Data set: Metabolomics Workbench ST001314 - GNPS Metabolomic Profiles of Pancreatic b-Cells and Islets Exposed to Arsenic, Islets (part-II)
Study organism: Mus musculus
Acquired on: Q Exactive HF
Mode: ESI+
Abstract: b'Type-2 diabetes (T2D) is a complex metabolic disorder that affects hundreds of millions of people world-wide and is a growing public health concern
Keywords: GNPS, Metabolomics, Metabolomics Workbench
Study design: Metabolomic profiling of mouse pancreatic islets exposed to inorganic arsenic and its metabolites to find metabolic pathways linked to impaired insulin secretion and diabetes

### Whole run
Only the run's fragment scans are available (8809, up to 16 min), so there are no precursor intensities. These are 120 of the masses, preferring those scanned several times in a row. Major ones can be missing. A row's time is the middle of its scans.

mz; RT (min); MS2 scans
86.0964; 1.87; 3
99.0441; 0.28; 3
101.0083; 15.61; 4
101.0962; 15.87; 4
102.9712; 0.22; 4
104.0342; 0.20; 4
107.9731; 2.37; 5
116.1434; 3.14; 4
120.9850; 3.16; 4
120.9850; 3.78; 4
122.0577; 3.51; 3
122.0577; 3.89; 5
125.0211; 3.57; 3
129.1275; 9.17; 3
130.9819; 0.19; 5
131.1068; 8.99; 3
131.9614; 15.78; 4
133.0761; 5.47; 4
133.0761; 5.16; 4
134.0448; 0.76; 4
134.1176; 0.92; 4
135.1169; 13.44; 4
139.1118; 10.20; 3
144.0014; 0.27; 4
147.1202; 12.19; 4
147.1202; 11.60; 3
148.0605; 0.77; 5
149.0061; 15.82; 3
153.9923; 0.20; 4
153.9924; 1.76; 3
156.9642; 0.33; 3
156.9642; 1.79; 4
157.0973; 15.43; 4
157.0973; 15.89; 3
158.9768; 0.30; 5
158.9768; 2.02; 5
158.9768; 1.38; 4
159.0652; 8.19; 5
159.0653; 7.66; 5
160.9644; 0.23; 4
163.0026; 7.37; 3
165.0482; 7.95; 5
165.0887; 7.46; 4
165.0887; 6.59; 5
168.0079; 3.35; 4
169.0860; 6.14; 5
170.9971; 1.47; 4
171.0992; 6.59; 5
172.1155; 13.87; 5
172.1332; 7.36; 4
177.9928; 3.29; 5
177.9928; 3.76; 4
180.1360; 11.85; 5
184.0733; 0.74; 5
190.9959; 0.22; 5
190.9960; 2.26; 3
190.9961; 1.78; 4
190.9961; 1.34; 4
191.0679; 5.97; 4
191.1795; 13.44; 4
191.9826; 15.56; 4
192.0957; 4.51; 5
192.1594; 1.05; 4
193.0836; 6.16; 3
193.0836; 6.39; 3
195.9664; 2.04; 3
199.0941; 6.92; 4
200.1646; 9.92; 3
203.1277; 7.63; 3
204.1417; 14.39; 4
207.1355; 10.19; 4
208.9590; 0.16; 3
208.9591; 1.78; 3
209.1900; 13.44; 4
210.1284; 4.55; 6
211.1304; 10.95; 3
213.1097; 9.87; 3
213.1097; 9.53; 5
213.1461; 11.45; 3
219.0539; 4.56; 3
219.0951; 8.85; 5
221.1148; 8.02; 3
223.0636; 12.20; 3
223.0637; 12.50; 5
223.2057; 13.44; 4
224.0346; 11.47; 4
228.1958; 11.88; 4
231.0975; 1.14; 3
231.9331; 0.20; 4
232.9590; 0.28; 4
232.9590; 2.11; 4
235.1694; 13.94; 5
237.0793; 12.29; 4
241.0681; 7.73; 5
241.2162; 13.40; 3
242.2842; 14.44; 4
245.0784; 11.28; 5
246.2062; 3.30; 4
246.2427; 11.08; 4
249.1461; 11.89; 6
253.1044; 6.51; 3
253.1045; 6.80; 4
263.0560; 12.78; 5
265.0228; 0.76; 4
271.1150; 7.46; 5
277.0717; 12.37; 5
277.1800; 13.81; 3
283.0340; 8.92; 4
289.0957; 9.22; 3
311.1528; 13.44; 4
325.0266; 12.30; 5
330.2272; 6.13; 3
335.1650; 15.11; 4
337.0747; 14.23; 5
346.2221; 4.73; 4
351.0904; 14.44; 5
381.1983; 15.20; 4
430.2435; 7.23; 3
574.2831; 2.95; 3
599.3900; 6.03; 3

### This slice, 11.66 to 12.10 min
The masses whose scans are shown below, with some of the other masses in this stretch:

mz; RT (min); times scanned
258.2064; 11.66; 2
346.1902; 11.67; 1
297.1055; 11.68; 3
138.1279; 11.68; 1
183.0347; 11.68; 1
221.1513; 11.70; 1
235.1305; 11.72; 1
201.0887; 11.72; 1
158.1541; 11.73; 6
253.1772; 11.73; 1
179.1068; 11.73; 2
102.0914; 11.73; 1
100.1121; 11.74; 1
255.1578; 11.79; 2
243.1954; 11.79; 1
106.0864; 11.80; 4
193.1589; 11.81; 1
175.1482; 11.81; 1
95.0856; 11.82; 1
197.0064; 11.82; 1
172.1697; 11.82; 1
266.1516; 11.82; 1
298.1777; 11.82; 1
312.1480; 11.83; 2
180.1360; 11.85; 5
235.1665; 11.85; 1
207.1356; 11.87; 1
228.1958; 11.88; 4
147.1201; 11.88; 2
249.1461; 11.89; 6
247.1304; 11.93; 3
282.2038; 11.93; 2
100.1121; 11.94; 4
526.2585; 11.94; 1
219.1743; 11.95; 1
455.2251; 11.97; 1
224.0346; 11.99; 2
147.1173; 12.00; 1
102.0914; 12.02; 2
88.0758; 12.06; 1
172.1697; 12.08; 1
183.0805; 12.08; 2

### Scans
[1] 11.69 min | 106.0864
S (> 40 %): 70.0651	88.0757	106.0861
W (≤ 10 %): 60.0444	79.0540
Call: Composition C4H12NO2+; not identified further. Class: Organonitrogen compounds.
Fragment ions:
m/z 60.0444 C2H6NO+ loss of C2H6O
m/z 70.0651 C4H8N+ loss of 2 H2O
m/z 88.0757 C4H10NO+ loss of H2O
m/z 106.0861 C4H12NO2+ precursor

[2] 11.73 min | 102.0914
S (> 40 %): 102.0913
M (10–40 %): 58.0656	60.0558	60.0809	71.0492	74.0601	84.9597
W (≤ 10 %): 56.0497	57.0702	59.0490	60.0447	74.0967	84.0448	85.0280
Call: Composition C5H12NO+; not identified further. May be an in-source fragment.
Fragment ions:
m/z 56.0497 C3H6N+ loss of C2H6O
m/z 57.0702 C4H9+ loss of CH3NO
m/z 58.0656 C3H8N+ loss of C2H4O
m/z 59.0490 C3H7O+ loss of C2H5N
m/z 60.0447 C2H6NO+ loss of C3H6
m/z 60.0809 C3H10N+ loss of C2H2O
m/z 71.0492 C4H7O+ loss of CH5N
m/z 74.0601 C3H8NO+ loss of C2H4
m/z 74.0967 C4H12N+ loss of CO
m/z 102.0913 C5H12NO+ precursor

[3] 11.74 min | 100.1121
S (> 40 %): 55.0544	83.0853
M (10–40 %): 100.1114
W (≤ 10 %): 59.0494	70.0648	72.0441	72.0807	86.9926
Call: Composition C6H14N+; not identified further.
Fragment ions:
m/z 55.0544 C4H7+ loss of C2H7N
m/z 70.0648 C4H8N+ loss of C2H6
m/z 72.0807 C4H10N+ loss of C2H4
m/z 83.0853 C6H11+ loss of NH3
m/z 100.1114 C6H14N+ precursor

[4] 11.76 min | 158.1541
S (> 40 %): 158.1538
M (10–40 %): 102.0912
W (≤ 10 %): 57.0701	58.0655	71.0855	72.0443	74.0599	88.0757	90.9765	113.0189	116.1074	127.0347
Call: C9H20NO+; most likely C9H19NO as [M+H]+. No structure assigned.
Fragment ions:
m/z 57.0701 C4H9+
m/z 58.0655 C3H8N+
m/z 71.0855 C5H11+ loss of C4H9NO
m/z 72.0443 C3H6NO+ loss of C6H14
m/z 74.0599 C3H8NO+ loss of C6H12
m/z 88.0757 C4H10NO+ loss of C5H10
m/z 102.0912 C5H12NO+ loss of C4H8
m/z 116.1074 C6H14NO+ loss of C3H6
m/z 158.1538 C9H20NO+ precursor

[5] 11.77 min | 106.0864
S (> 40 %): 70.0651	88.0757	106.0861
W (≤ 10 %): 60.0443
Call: Composition C4H12NO2+; not identified further.
Fragment ions:
m/z 60.0443 C2H6NO+ loss of C2H6O
m/z 70.0651 C4H8N+ loss of 2 H2O
m/z 88.0757 C4H10NO+ loss of H2O
m/z 106.0861 C4H12NO2+ precursor

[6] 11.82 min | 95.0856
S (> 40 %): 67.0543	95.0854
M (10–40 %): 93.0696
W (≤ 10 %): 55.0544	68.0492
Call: Composition C7H11+; not identified further.
Fragment ions:
m/z 55.0544 C4H7+ loss of C3H4
m/z 67.0543 C5H7+ loss of C2H4
m/z 95.0854 C7H11+ precursor

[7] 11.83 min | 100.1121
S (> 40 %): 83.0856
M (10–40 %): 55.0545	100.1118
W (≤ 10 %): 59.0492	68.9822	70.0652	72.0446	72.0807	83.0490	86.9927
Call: Composition C6H14N+; not identified further. Class: Organonitrogen compounds.
Fragment ions:
m/z 55.0545 C4H7+ loss of C2H7N
m/z 70.0652 C4H8N+ loss of C2H6
m/z 72.0807 C4H10N+ loss of C2H4
m/z 83.0856 C6H11+ loss of NH3
m/z 100.1118 C6H14N+ precursor

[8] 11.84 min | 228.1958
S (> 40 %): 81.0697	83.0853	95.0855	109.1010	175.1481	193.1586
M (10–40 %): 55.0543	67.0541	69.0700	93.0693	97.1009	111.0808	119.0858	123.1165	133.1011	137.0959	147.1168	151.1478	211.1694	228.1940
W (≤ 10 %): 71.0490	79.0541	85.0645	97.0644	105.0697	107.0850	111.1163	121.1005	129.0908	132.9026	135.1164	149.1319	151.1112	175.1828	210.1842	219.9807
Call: Composition C13H26NO2+; not identified further.
Fragment ions:
m/z 55.0543 C4H7+
m/z 67.0541 C5H7+
m/z 69.0700 C5H9+
m/z 71.0490 C4H7O+
m/z 79.0541 C6H7+
m/z 81.0697 C6H9+
m/z 83.0853 C6H11+
m/z 85.0645 C5H9O+
m/z 93.0693 C7H9+
m/z 95.0855 C7H11+
m/z 97.0644 C6H9O+
m/z 97.1009 C7H13+
m/z 105.0697 C8H9+
m/z 107.0850 C8H11+
m/z 109.1010 C8H13+
m/z 111.0808 C7H11O+
m/z 111.1163 C8H15+
m/z 119.0858 C9H11+
m/z 121.1005 C9H13+
m/z 123.1165 C9H15+
m/z 129.0908 C7H13O2+ loss of C6H13N
m/z 133.1011 C10H13+
m/z 135.1164 C10H15+
m/z 147.1168 C11H15+
m/z 149.1319 C11H17+
m/z 151.1112 C10H15O+
m/z 151.1478 C11H19+ loss of C2H7NO2
m/z 175.1481 C13H19+ loss of 2 H2O + NH3
m/z 193.1586 C13H21O+ loss of H2O + NH3
m/z 210.1842 C13H24NO+ loss of H2O
m/z 211.1694 C13H23O2+ loss of NH3
m/z 228.1940 C13H26NO2+ precursor

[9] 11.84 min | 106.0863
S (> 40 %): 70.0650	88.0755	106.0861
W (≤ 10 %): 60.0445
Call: Best structure, with high confidence: Diethanolamine, OCCNCCO (C4H11NO2, [M+H]+).
Fragment ions:
m/z 60.0445 C2H6NO+ loss of C2H6O
m/z 70.0650 C4H8N+ loss of 2 H2O
m/z 88.0755 C4H10NO+ loss of H2O
m/z 106.0861 C4H12NO2+ precursor
Candidates for C4H11NO2 [M+H]+, with the chance of each:
Diethanolamine, OCCNCCO (0.92)
something else (0.08)

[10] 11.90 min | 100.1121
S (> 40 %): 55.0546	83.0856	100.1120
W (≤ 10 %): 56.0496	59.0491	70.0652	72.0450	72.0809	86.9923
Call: Composition C6H14N+; not identified further. Class: Organonitrogen compounds.
Fragment ions:
m/z 55.0546 C4H7+ loss of C2H7N
m/z 56.0496 C3H6N+ loss of C3H8
m/z 70.0652 C4H8N+ loss of C2H6
m/z 72.0809 C4H10N+ loss of C2H4
m/z 83.0856 C6H11+ loss of NH3
m/z 100.1120 C6H14N+ precursor

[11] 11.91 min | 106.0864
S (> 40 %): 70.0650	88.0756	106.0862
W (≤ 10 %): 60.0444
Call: Composition C4H12NO2+; not identified further. Class: Organonitrogen compounds.
Fragment ions:
m/z 60.0444 C2H6NO+ loss of C2H6O
m/z 70.0650 C4H8N+ loss of 2 H2O
m/z 88.0756 C4H10NO+ loss of H2O
m/z 106.0862 C4H12NO2+ precursor

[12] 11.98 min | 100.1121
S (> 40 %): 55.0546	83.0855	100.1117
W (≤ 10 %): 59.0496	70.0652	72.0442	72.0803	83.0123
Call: Composition C6H14N+; not identified further.
Fragment ions:
m/z 55.0546 C4H7+ loss of C2H7N
m/z 70.0652 C4H8N+ loss of C2H6
m/z 72.0803 C4H10N+ loss of C2H4
m/z 83.0855 C6H11+ loss of NH3
m/z 100.1117 C6H14N+ precursor

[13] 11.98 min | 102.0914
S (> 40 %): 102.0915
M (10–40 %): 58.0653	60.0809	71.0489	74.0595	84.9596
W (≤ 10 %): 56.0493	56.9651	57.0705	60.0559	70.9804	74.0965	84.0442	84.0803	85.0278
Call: Composition C5H12NO+; not identified further.
Fragment ions:
m/z 56.0493 C3H6N+ loss of C2H6O
m/z 57.0705 C4H9+ loss of CH3NO
m/z 58.0653 C3H8N+ loss of C2H4O
m/z 60.0809 C3H10N+ loss of C2H2O
m/z 71.0489 C4H7O+ loss of CH5N
m/z 74.0595 C3H8NO+ loss of C2H4
m/z 74.0965 C4H12N+ loss of CO
m/z 84.0803 C5H10N+ loss of H2O
m/z 102.0915 C5H12NO+ precursor

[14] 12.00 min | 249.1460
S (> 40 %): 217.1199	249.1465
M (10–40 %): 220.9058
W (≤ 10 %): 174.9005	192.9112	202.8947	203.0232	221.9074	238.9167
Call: Composition C13H22NaO3+; not identified further. Another ion of the same compound would help confirm this.
Fragment ions:
m/z 217.1199 C12H18NaO2+ loss of CH4O
m/z 249.1465 C13H22NaO3+ precursor

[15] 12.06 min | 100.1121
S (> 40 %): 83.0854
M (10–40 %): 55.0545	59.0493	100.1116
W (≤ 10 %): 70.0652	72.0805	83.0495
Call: Composition C6H14N+; not identified further. Class: Organonitrogen compounds.
Fragment ions:
m/z 55.0545 C4H7+ loss of C2H7N
m/z 70.0652 C4H8N+ loss of C2H6
m/z 72.0805 C4H10N+ loss of C2H4
m/z 83.0854 C6H11+ loss of NH3
m/z 100.1116 C6H14N+ precursor

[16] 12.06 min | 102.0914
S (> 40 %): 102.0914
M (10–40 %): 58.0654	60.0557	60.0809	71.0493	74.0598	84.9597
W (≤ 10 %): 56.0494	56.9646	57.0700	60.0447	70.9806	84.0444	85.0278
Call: Composition C5H12NO+; not identified further.
Fragment ions:
m/z 56.0494 C3H6N+ loss of C2H6O
m/z 57.0700 C4H9+ loss of CH3NO
m/z 58.0654 C3H8N+ loss of C2H4O
m/z 60.0447 C2H6NO+ loss of C3H6
m/z 60.0809 C3H10N+ loss of C2H2O
m/z 71.0493 C4H7O+ loss of CH5N
m/z 74.0598 C3H8NO+ loss of C2H4
m/z 102.0914 C5H12NO+ precursor

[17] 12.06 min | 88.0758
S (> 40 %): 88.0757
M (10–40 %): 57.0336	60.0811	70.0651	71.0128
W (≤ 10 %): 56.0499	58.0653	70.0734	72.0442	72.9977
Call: Composition C4H10NO+; not identified further.
Fragment ions:
m/z 56.0499 C3H6N+ loss of CH4O
m/z 57.0336 C3H5O+ loss of CH5N
m/z 58.0653 C3H8N+ loss of CH2O
m/z 60.0811 C3H10N+ loss of CO
m/z 70.0651 C4H8N+ loss of H2O
m/z 72.0442 C3H6NO+ loss of CH4
m/z 88.0757 C4H10NO+ precursor

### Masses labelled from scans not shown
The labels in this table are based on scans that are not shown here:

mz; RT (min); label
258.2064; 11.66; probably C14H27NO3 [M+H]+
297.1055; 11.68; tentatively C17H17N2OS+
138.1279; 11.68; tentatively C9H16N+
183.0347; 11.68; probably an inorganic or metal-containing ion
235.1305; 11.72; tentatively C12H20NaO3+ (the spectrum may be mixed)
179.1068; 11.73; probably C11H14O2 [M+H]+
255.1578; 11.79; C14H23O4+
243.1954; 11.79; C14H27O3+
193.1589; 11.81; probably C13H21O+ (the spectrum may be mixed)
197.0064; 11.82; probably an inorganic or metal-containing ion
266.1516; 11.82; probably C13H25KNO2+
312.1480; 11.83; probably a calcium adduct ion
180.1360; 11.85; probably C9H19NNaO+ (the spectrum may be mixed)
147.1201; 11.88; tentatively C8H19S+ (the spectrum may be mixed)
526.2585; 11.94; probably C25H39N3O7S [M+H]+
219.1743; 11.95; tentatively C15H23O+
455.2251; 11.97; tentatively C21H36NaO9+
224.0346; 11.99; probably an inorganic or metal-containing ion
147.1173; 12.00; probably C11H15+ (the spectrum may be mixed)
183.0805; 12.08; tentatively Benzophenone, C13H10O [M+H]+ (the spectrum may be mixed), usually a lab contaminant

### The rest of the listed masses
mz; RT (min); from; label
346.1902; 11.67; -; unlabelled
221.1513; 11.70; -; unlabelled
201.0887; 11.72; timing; probably [M+Na]+ of the molecule that gives 179.1068 (C11H14O2)
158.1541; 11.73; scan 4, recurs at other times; probably C9H19NO [M+H]+ (perhaps background, or a peak's tail)
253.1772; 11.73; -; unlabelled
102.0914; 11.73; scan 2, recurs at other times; C5H12NO+ (perhaps background, or a peak's tail)
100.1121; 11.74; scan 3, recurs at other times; C6H14N+ (perhaps background, or a peak's tail)
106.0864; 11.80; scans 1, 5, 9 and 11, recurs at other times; Diethanolamine, C4H11NO2 [M+H]+, usually a lab contaminant (perhaps background, or a peak's tail)
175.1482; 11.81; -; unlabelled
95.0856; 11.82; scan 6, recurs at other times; C7H11+ (perhaps background, or a peak's tail)
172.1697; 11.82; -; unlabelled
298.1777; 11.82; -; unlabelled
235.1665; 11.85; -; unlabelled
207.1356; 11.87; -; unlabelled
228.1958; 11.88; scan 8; C13H26NO2+
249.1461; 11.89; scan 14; probably C13H22NaO3+
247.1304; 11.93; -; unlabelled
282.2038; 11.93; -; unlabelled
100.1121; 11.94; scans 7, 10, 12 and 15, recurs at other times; C6H14N+ (perhaps background, or a peak's tail)
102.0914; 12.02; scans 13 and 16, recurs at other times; C5H12NO+ (perhaps background, or a peak's tail)
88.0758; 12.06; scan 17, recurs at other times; C4H10NO+ (perhaps background, or a peak's tail)
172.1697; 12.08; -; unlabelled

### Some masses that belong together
- At 11.73 min, 2 masses probably come from one molecule, C11H14O2: 179.1068 [M+H]+ and 201.0887 [M+Na]+.